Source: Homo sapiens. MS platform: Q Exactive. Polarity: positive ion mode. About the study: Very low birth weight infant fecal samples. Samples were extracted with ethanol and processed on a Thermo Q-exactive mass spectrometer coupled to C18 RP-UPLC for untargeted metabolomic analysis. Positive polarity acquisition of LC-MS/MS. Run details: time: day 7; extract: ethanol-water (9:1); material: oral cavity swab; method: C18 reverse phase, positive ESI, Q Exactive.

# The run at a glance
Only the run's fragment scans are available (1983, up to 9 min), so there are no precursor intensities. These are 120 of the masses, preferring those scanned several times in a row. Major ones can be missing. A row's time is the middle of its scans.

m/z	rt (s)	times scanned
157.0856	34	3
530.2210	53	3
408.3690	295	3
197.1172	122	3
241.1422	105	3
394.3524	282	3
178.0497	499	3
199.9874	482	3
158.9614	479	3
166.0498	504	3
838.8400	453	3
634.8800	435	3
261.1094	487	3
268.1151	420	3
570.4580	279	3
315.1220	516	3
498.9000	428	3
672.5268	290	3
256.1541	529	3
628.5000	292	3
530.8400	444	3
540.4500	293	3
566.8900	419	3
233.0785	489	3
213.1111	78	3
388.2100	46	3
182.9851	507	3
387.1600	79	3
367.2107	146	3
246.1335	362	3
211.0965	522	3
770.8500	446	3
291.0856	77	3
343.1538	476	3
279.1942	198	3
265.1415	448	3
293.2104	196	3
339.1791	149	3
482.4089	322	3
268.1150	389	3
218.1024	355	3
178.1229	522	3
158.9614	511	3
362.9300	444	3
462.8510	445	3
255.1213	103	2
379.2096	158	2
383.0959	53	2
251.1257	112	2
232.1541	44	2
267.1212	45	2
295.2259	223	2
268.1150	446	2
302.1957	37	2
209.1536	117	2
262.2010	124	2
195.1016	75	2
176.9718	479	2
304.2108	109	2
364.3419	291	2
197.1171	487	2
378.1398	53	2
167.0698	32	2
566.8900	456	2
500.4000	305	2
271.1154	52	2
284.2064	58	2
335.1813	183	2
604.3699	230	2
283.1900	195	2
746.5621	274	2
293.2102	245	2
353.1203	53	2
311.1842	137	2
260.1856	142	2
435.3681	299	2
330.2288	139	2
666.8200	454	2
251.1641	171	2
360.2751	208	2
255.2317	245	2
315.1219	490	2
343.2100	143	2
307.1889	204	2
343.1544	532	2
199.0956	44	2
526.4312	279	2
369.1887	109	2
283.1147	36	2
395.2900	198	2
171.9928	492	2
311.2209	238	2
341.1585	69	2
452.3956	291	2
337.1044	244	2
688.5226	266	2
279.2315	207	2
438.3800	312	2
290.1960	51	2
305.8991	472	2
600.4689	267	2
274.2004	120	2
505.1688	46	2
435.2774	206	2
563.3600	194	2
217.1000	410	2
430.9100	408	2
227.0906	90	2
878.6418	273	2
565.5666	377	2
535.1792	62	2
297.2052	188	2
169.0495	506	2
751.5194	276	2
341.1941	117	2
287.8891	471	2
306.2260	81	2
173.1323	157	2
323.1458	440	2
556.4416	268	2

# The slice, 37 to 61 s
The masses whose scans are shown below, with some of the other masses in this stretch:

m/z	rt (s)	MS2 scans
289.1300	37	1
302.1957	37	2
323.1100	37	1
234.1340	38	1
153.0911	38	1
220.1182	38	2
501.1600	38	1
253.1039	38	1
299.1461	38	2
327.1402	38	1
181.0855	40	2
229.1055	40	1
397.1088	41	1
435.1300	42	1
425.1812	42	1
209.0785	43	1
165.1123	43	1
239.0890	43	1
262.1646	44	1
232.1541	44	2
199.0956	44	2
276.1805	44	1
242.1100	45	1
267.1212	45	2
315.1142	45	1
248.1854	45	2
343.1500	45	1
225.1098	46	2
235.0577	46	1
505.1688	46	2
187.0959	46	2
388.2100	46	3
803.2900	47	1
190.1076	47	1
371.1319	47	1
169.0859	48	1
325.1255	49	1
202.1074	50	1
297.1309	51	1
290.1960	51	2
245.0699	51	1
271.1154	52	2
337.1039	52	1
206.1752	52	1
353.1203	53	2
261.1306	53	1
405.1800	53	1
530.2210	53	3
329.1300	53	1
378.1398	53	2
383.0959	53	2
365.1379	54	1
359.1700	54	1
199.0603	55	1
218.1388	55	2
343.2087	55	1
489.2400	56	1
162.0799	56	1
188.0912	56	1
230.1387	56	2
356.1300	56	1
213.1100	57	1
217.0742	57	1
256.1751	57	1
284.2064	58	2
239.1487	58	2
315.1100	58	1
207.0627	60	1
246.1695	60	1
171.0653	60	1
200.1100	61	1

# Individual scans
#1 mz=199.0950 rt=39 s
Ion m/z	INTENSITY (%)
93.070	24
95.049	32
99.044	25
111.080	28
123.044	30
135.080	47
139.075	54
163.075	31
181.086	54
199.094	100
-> Low-mass fragments fit 93.070 C7H9+. No formula scored well. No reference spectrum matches.

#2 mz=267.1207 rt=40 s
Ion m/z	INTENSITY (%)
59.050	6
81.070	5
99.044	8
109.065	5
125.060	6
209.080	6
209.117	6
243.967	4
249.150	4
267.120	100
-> Low-mass fragments fit 109.065 C7H9O+, 81.070 C6H9+, 59.050 C3H7O+. No formula scored well. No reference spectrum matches.

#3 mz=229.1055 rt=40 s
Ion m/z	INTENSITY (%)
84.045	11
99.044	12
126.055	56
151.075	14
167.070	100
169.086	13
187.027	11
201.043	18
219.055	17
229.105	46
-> C11H17O5+; most likely C11H16O5 as [M+H]+. No structure assigned. This scan alone may not settle the call. Confidence 0.75.
Annotated peaks: 99.044 C5H7O2+ | 151.075 C9H11O2+ | 167.070 C9H11O3+ | 169.086 C9H13O3+ | 229.105 precursor

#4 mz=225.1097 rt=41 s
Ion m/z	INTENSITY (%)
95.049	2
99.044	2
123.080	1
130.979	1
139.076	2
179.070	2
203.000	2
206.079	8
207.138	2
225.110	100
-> C10H18NaO4+; most likely C10H18O4 as [M+Na]+. No structure assigned.

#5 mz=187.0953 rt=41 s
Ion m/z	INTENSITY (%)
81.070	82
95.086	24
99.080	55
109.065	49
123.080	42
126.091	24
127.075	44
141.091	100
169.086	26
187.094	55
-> Neutral losses: H2O to 169.086, CH2O2 to 141.091, C2H4O2 to 127.075. Low-mass fragments fit 141.091 C8H13O2+, 127.075 C7H11O2+, 126.091 C7H12NO+, 109.065 C7H9O+, 99.080 C6H11O+, 95.086 C7H11+, 81.070 C6H9+. No formula scored well. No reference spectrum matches.

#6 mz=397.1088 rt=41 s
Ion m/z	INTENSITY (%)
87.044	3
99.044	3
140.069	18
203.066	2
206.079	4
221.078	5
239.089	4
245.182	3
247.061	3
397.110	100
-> Ion formula probably C16H22NaO10+. This scan alone may not settle the call.

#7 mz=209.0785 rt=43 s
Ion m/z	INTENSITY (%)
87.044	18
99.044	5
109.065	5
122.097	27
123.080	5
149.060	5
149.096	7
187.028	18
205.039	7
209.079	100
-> The ion is C9H14NaO4+. This ion alone may not settle the call.

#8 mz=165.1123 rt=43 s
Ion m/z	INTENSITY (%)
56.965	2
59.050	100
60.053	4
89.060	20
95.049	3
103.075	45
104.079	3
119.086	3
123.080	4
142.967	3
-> [M+H]+ of C7H16O4, probably Triethylene glycol monomethyl ether, COCCOCCOCCO. Confidence 0.73.
Possible structures for C7H16O4 [M+H]+ (probability): 0.73 Triethylene glycol monomethyl ether, COCCOCCOCCO | 0.27 not listed
Annotated peaks: 59.050 C3H7O+ | 89.060 C4H9O2+ | 103.075 C5H11O2+

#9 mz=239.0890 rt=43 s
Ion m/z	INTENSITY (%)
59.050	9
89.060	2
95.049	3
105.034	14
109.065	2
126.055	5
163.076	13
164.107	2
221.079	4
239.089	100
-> Ion formula probably C10H16NaO5+. This scan alone may not settle the call. Confidence 0.80.
Annotated peaks: 59.050 C3H7O+ | 89.060 C4H9O2+ | 95.049 C6H7O+ | 105.034 C7H5O+ | 109.065 C7H9O+ | 163.076 C10H11O2+ | 221.079 C10H14NaO4+ | 239.089 precursor

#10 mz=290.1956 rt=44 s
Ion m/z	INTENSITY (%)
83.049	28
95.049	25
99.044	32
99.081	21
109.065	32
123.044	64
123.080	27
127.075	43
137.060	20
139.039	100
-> Ion formula probably C14H28NO5+. This scan alone may not settle the call. Confidence 0.77.
Annotated peaks: 83.049 C5H7O+ | 95.049 C6H7O+ | 99.044 C5H7O2+ | 99.081 C6H11O+ | 109.065 C7H9O+ | 123.044 C7H7O2+ | 127.075 C7H11O2+ | 137.060 C8H9O2+ | 139.039 C7H7O3+

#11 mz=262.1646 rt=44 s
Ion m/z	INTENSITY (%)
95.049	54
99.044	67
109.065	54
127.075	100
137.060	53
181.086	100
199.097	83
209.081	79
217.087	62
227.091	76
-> Ion formula probably C12H24NO5+. Confidence 0.79.
Annotated peaks: 95.049 C6H7O+ | 99.044 C5H7O2+ | 109.065 C7H9O+ | 127.075 C7H11O2+ | 137.060 C8H9O2+ | 181.086 C10H13O3+ | 199.097 C10H15O4+

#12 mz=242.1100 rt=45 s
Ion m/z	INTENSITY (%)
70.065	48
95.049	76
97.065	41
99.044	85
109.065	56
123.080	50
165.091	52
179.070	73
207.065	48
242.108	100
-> Low-mass fragments fit 99.044 C5H7O2+, 70.065 C4H8N+. No formula scored well. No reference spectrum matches.

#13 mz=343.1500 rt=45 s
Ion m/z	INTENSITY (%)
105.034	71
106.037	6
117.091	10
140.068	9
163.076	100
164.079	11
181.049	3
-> Candidate ion formulas, none certain: C15H23N2O7+, score 0.65. The first would be C15H22N2O7 as [M+H]+. If C15H23N2O7+: fragments: 163.076 C10H11O2+, 117.091 C6H13O2+, 105.034 C7H5O+. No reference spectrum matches.

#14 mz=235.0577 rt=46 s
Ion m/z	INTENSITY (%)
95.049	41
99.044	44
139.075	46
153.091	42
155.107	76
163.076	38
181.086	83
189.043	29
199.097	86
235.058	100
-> The ion is C10H12NaO5+. This ion alone may not settle the call.

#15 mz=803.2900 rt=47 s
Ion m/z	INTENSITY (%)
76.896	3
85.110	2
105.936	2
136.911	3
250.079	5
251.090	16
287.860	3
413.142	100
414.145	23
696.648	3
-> C34H52NaO20+; most likely C17H26O10 as [2M+Na]+. No structure assigned. This ion alone may not settle the call. Confidence 0.81.
Annotated peaks: 251.090 C11H16NaO5+

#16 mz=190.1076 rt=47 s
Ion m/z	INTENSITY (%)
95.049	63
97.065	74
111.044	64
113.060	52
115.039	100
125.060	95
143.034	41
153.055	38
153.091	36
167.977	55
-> C8H16NO4+; most likely C8H12O4 as [M+NH4]+. No structure assigned. Confidence 0.88.
Annotated peaks: 95.049 C6H7O+ | 97.065 C6H9O+ | 111.044 C6H7O2+ | 113.060 C6H9O2+ | 115.039 C5H7O3+ | 125.060 C7H9O2+

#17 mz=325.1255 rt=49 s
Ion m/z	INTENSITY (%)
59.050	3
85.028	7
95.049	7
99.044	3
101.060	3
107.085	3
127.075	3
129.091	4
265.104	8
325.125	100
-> Neutral losses: C2H4O2 to 265.104. Low-mass fragments fit 129.091 C7H13O2+, 107.085 C8H11+, 99.044 C5H7O2+, 85.028 C4H5O2+, 59.050 C3H7O+. No formula scored well. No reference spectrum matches.

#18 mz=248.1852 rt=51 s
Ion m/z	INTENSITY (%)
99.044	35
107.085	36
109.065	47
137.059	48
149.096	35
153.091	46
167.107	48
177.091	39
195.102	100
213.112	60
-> C12H26NO4+; most likely C12H22O4 as [M+NH4]+. No structure assigned. This scan alone may not settle the call. Confidence 0.80.
Annotated peaks: 99.044 C5H7O2+ | 107.085 C8H11+ | 109.065 C7H9O+ | 153.091 C9H13O2+ | 167.107 C10H15O2+

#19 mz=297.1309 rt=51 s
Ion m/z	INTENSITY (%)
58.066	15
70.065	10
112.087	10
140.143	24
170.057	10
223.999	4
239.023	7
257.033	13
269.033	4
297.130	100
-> Low-mass fragments fit 70.065 C4H8N+, 58.066 C3H8N+. No formula scored well. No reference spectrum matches.

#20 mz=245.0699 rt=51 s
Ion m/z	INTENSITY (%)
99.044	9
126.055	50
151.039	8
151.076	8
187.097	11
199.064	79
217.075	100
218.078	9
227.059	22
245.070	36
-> Neutral losses: H2O to 227.059, CO to 217.075, CH2O2 to 199.064. Low-mass fragments fit 126.055 C6H8NO2+, 99.044 C5H7O2+. Candidate ion formulas, none certain: C8H13N4O3S+, score 0.45. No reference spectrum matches.

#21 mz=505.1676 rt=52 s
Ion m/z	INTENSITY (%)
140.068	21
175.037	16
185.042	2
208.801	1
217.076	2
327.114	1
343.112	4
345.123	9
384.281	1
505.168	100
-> The ion is C23H30NaO11+. This scan alone may not settle the call.

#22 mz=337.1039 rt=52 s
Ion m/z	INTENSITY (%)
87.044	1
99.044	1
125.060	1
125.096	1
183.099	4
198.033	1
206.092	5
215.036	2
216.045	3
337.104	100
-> Ion formula probably C18H18NaO5+.

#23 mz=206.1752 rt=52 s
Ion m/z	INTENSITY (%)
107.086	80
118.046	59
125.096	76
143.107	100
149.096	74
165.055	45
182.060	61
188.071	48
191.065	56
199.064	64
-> C10H24NO3+; most likely C10H20O3 as [M+NH4]+. No structure assigned. Much of the strong signal is not assigned to this ion.

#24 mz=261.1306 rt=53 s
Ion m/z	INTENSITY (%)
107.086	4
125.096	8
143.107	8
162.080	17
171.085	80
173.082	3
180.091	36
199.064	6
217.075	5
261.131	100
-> The ion is C10H22NaO6+. This ion alone may not settle the call.

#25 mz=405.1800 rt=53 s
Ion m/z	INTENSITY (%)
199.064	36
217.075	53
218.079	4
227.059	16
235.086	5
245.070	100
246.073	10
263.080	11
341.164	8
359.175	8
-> Candidate ion formulas, none certain: C16H29N4O6S+, score 0.29. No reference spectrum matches.

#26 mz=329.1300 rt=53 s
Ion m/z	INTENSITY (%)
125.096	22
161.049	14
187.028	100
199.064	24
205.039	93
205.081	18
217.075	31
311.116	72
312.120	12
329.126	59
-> No formula scored well. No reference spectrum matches.

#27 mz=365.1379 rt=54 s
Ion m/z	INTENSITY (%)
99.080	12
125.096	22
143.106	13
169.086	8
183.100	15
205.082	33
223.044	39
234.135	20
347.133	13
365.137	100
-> Ion formula probably C20H22NaO5+. This scan alone may not settle the call. Confidence 0.57.
Annotated peaks: 99.080 C6H11O+ | 143.106 C8H15O2+ | 169.086 C9H13O3+ | 183.100 C8H16NaO3+ | 365.137 precursor

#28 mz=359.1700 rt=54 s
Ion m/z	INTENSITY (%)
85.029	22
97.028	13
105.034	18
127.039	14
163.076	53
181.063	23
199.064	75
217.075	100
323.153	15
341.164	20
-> Low-mass fragments fit 97.028 C5H5O2+, 85.029 C4H5O2+. No formula scored well. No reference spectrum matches.

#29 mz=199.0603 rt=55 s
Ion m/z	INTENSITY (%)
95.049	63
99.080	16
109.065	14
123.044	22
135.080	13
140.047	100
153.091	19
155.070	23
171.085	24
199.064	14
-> C9H11O5+; most likely C9H10O5 as [M+H]+. No structure assigned. Confidence 0.93. Likely class: Benzene and substituted derivatives. This scan alone may not settle the call.
Possible structures for C9H10O5 [M+H]+ (probability): 0.30 Syringic acid, COc1cc(C(=O)O)cc(OC)c1O | 0.14 3-Hydroxy-4,5-dimethoxybenzoic acid, COc1cc(C(=O)O)cc(O)c1OC | 0.56 not listed
Annotated peaks: 95.049 C6H7O+ | 99.080 C6H11O+ | 109.065 C7H9O+ | 123.044 C7H7O2+ | 140.047 C7H8O3+• | 155.070 C8H11O3+

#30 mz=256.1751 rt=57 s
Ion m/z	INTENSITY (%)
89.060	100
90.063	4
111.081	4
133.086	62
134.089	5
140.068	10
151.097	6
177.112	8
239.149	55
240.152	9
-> [M+NH4]+ of C10H22O6, probably pentaethylene glycol, OCCOCCOCCOCCOCCO. Confidence 0.80.
Possible structures for C10H22O6 [M+NH4]+ (probability): 0.80 pentaethylene glycol, OCCOCCOCCOCCOCCO | 0.20 not listed
Annotated peaks: 89.060 C4H9O2+ | 111.081 C7H11O+ | 151.097 C6H15O4+ | 177.112 C8H17O4+ | 239.149 C10H23O6+

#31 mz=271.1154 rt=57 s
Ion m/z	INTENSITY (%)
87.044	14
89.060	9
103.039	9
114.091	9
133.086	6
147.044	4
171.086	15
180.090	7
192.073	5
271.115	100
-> Low-mass fragments fit 114.091 C6H12NO+, 103.039 C4H7O3+, 89.060 C4H9O2+, 87.044 C4H7O2+. No formula scored well. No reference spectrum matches.

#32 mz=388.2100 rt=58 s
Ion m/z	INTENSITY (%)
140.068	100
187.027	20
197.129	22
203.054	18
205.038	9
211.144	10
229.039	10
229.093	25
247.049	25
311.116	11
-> Ion formula probably C22H30NO5+. This scan alone may not settle the call.

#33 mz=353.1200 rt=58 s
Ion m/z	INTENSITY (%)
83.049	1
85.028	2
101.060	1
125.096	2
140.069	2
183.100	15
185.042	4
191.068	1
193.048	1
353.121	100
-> C15H22NaO8+; most likely C15H22O8 as [M+Na]+. No structure assigned. Confidence 0.89.
Annotated peaks: 83.049 C5H7O+ | 85.028 C4H5O2+ | 101.060 C5H9O2+ | 183.100 C8H16NaO3+ | 185.042 C6H10NaO5+ | 191.068 C9H12NaO3+ | 193.048 C8H10NaO4+ | 353.121 precursor

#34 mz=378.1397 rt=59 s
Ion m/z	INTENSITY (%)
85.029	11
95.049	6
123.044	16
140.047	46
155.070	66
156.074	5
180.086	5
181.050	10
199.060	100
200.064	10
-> [M+NH4]+ of C15H20O10: Glucosyringic acid, COc1cc(C(=O)O)cc(OC)c1OC1OC(CO)C(O)C(O)C1O, or an isomer much like it. Confidence 0.94. Likely class: Tannins.
Possible structures for C15H20O10 [M+NH4]+ (probability): 0.40 Glucosyringic acid, COc1cc(C(=O)O)cc(OC)c1OC1OC(CO)C(O)C(O)C1O | 0.12 Benzoic acid + 1O, 2MeO, O-Hex, COc1cc(C(=O)OC2OC(CO)C(O)C(O)C2O)cc(OC)c1O | 0.48 not listed
Annotated peaks: 85.029 C4H5O2+ | 95.049 C6H7O+ | 123.044 C7H7O2+ | 140.047 C7H8O3+• | 155.070 C8H11O3+ | 180.086 C6H14NO5+ | 181.050 C9H9O4+ | 199.060 C9H11O5+

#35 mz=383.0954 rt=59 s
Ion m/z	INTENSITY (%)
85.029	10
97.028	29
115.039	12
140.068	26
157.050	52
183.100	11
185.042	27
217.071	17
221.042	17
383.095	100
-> Comes out with scan 34, and the two masses fit one molecule, C15H20O10, as [M+NH4]+ there and [M+Na]+ here. The ion is then C15H20NaO10+.
Annotated peaks: 85.029 C4H5O2+ | 97.028 C5H5O2+ | 115.039 C5H7O3+ | 157.050 C7H9O4+ | 183.100 C8H16NaO3+ | 185.042 C6H10NaO5+ | 217.071 C9H13O6+ | 221.042 C9H10NaO5+ | 383.095 precursor

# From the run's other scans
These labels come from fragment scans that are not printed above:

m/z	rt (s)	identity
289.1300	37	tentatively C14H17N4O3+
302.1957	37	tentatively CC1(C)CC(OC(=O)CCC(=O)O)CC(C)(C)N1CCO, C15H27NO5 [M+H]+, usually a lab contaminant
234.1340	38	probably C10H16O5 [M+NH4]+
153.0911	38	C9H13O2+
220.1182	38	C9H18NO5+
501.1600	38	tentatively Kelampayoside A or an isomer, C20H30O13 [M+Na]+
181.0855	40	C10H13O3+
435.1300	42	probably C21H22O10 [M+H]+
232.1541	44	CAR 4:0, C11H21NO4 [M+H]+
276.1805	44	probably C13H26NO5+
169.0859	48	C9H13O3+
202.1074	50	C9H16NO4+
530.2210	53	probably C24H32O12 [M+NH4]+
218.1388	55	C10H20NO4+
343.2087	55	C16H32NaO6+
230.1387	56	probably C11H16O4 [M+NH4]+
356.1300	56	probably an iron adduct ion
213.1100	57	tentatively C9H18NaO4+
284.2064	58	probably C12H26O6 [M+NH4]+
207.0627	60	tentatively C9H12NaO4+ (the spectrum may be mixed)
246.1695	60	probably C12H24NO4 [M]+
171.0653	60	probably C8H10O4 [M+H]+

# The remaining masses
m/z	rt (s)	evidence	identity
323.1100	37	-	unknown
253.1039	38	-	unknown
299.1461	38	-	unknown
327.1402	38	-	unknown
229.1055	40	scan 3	probably C11H16O5 [M+H]+
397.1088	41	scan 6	tentatively C16H22NaO10+
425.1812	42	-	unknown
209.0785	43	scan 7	probably C9H14NaO4+
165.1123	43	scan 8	likely Triethylene glycol monomethyl ether, C7H16O4 [M+H]+, usually a lab contaminant
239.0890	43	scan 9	tentatively C10H16NaO5+
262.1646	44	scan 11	tentatively C12H24NO5+
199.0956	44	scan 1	unknown
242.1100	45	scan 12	unknown
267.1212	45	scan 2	unknown
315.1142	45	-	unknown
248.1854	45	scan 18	probably C12H22O4 [M+NH4]+
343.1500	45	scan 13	unknown
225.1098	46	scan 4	probably C10H18O4 [M+Na]+
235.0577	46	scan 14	probably C10H12NaO5+
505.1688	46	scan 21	probably C23H30NaO11+
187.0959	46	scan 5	unknown
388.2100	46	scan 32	tentatively C22H30NO5+
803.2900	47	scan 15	probably C17H26O10 [2M+Na]+
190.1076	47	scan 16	probably C8H12O4 [M+NH4]+
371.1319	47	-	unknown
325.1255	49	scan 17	unknown
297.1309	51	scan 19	unknown
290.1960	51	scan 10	tentatively C14H28NO5+
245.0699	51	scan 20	unknown
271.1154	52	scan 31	unknown
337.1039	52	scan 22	tentatively C18H18NaO5+
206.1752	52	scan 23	probably C10H20O3 [M+NH4]+ (the spectrum may be mixed)
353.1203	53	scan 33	probably C15H22O8 [M+Na]+
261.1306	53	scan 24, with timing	probably [M+Na]+ of the molecule that gives 256.1751 (likely pentaethylene glycol), usually a lab contaminant
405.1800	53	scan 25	unknown
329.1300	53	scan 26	unknown
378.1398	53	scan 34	Glucosyringic acid or an isomer, C15H20O10 [M+NH4]+
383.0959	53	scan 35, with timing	probably [M+Na]+ of the molecule that gives 378.1398 (Glucosyringic acid or an isomer)
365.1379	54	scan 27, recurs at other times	tentatively C20H22NaO5+ (perhaps background, or a peak's tail)
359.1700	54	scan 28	unknown
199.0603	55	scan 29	probably C9H10O5 [M+H]+
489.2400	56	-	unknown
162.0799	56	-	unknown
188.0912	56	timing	probably [M+NH4]+ of the molecule that gives 171.0653 (C8H10O4)
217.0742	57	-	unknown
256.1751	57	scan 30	likely pentaethylene glycol, C10H22O6 [M+NH4]+, usually a lab contaminant
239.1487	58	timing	probably [M+H]+ of the molecule that gives 256.1751 (likely pentaethylene glycol), usually a lab contaminant
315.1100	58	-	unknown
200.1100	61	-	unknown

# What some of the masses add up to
- At 53 s, 2 masses probably come from one molecule, Glucosyringic acid or an isomer (C15H20O10): 378.1398 [M+NH4]+ and 383.0959 [M+Na]+.
- At 57 s, 3 masses probably come from one molecule, likely pentaethylene glycol (C10H22O6), usually a lab contaminant: 256.1751 [M+NH4]+, 239.1487 [M+H]+ and 261.1306 [M+Na]+.
- At 60 s, 2 masses probably come from one molecule, C8H10O4: 171.0653 [M+H]+ and 188.0912 [M+NH4]+.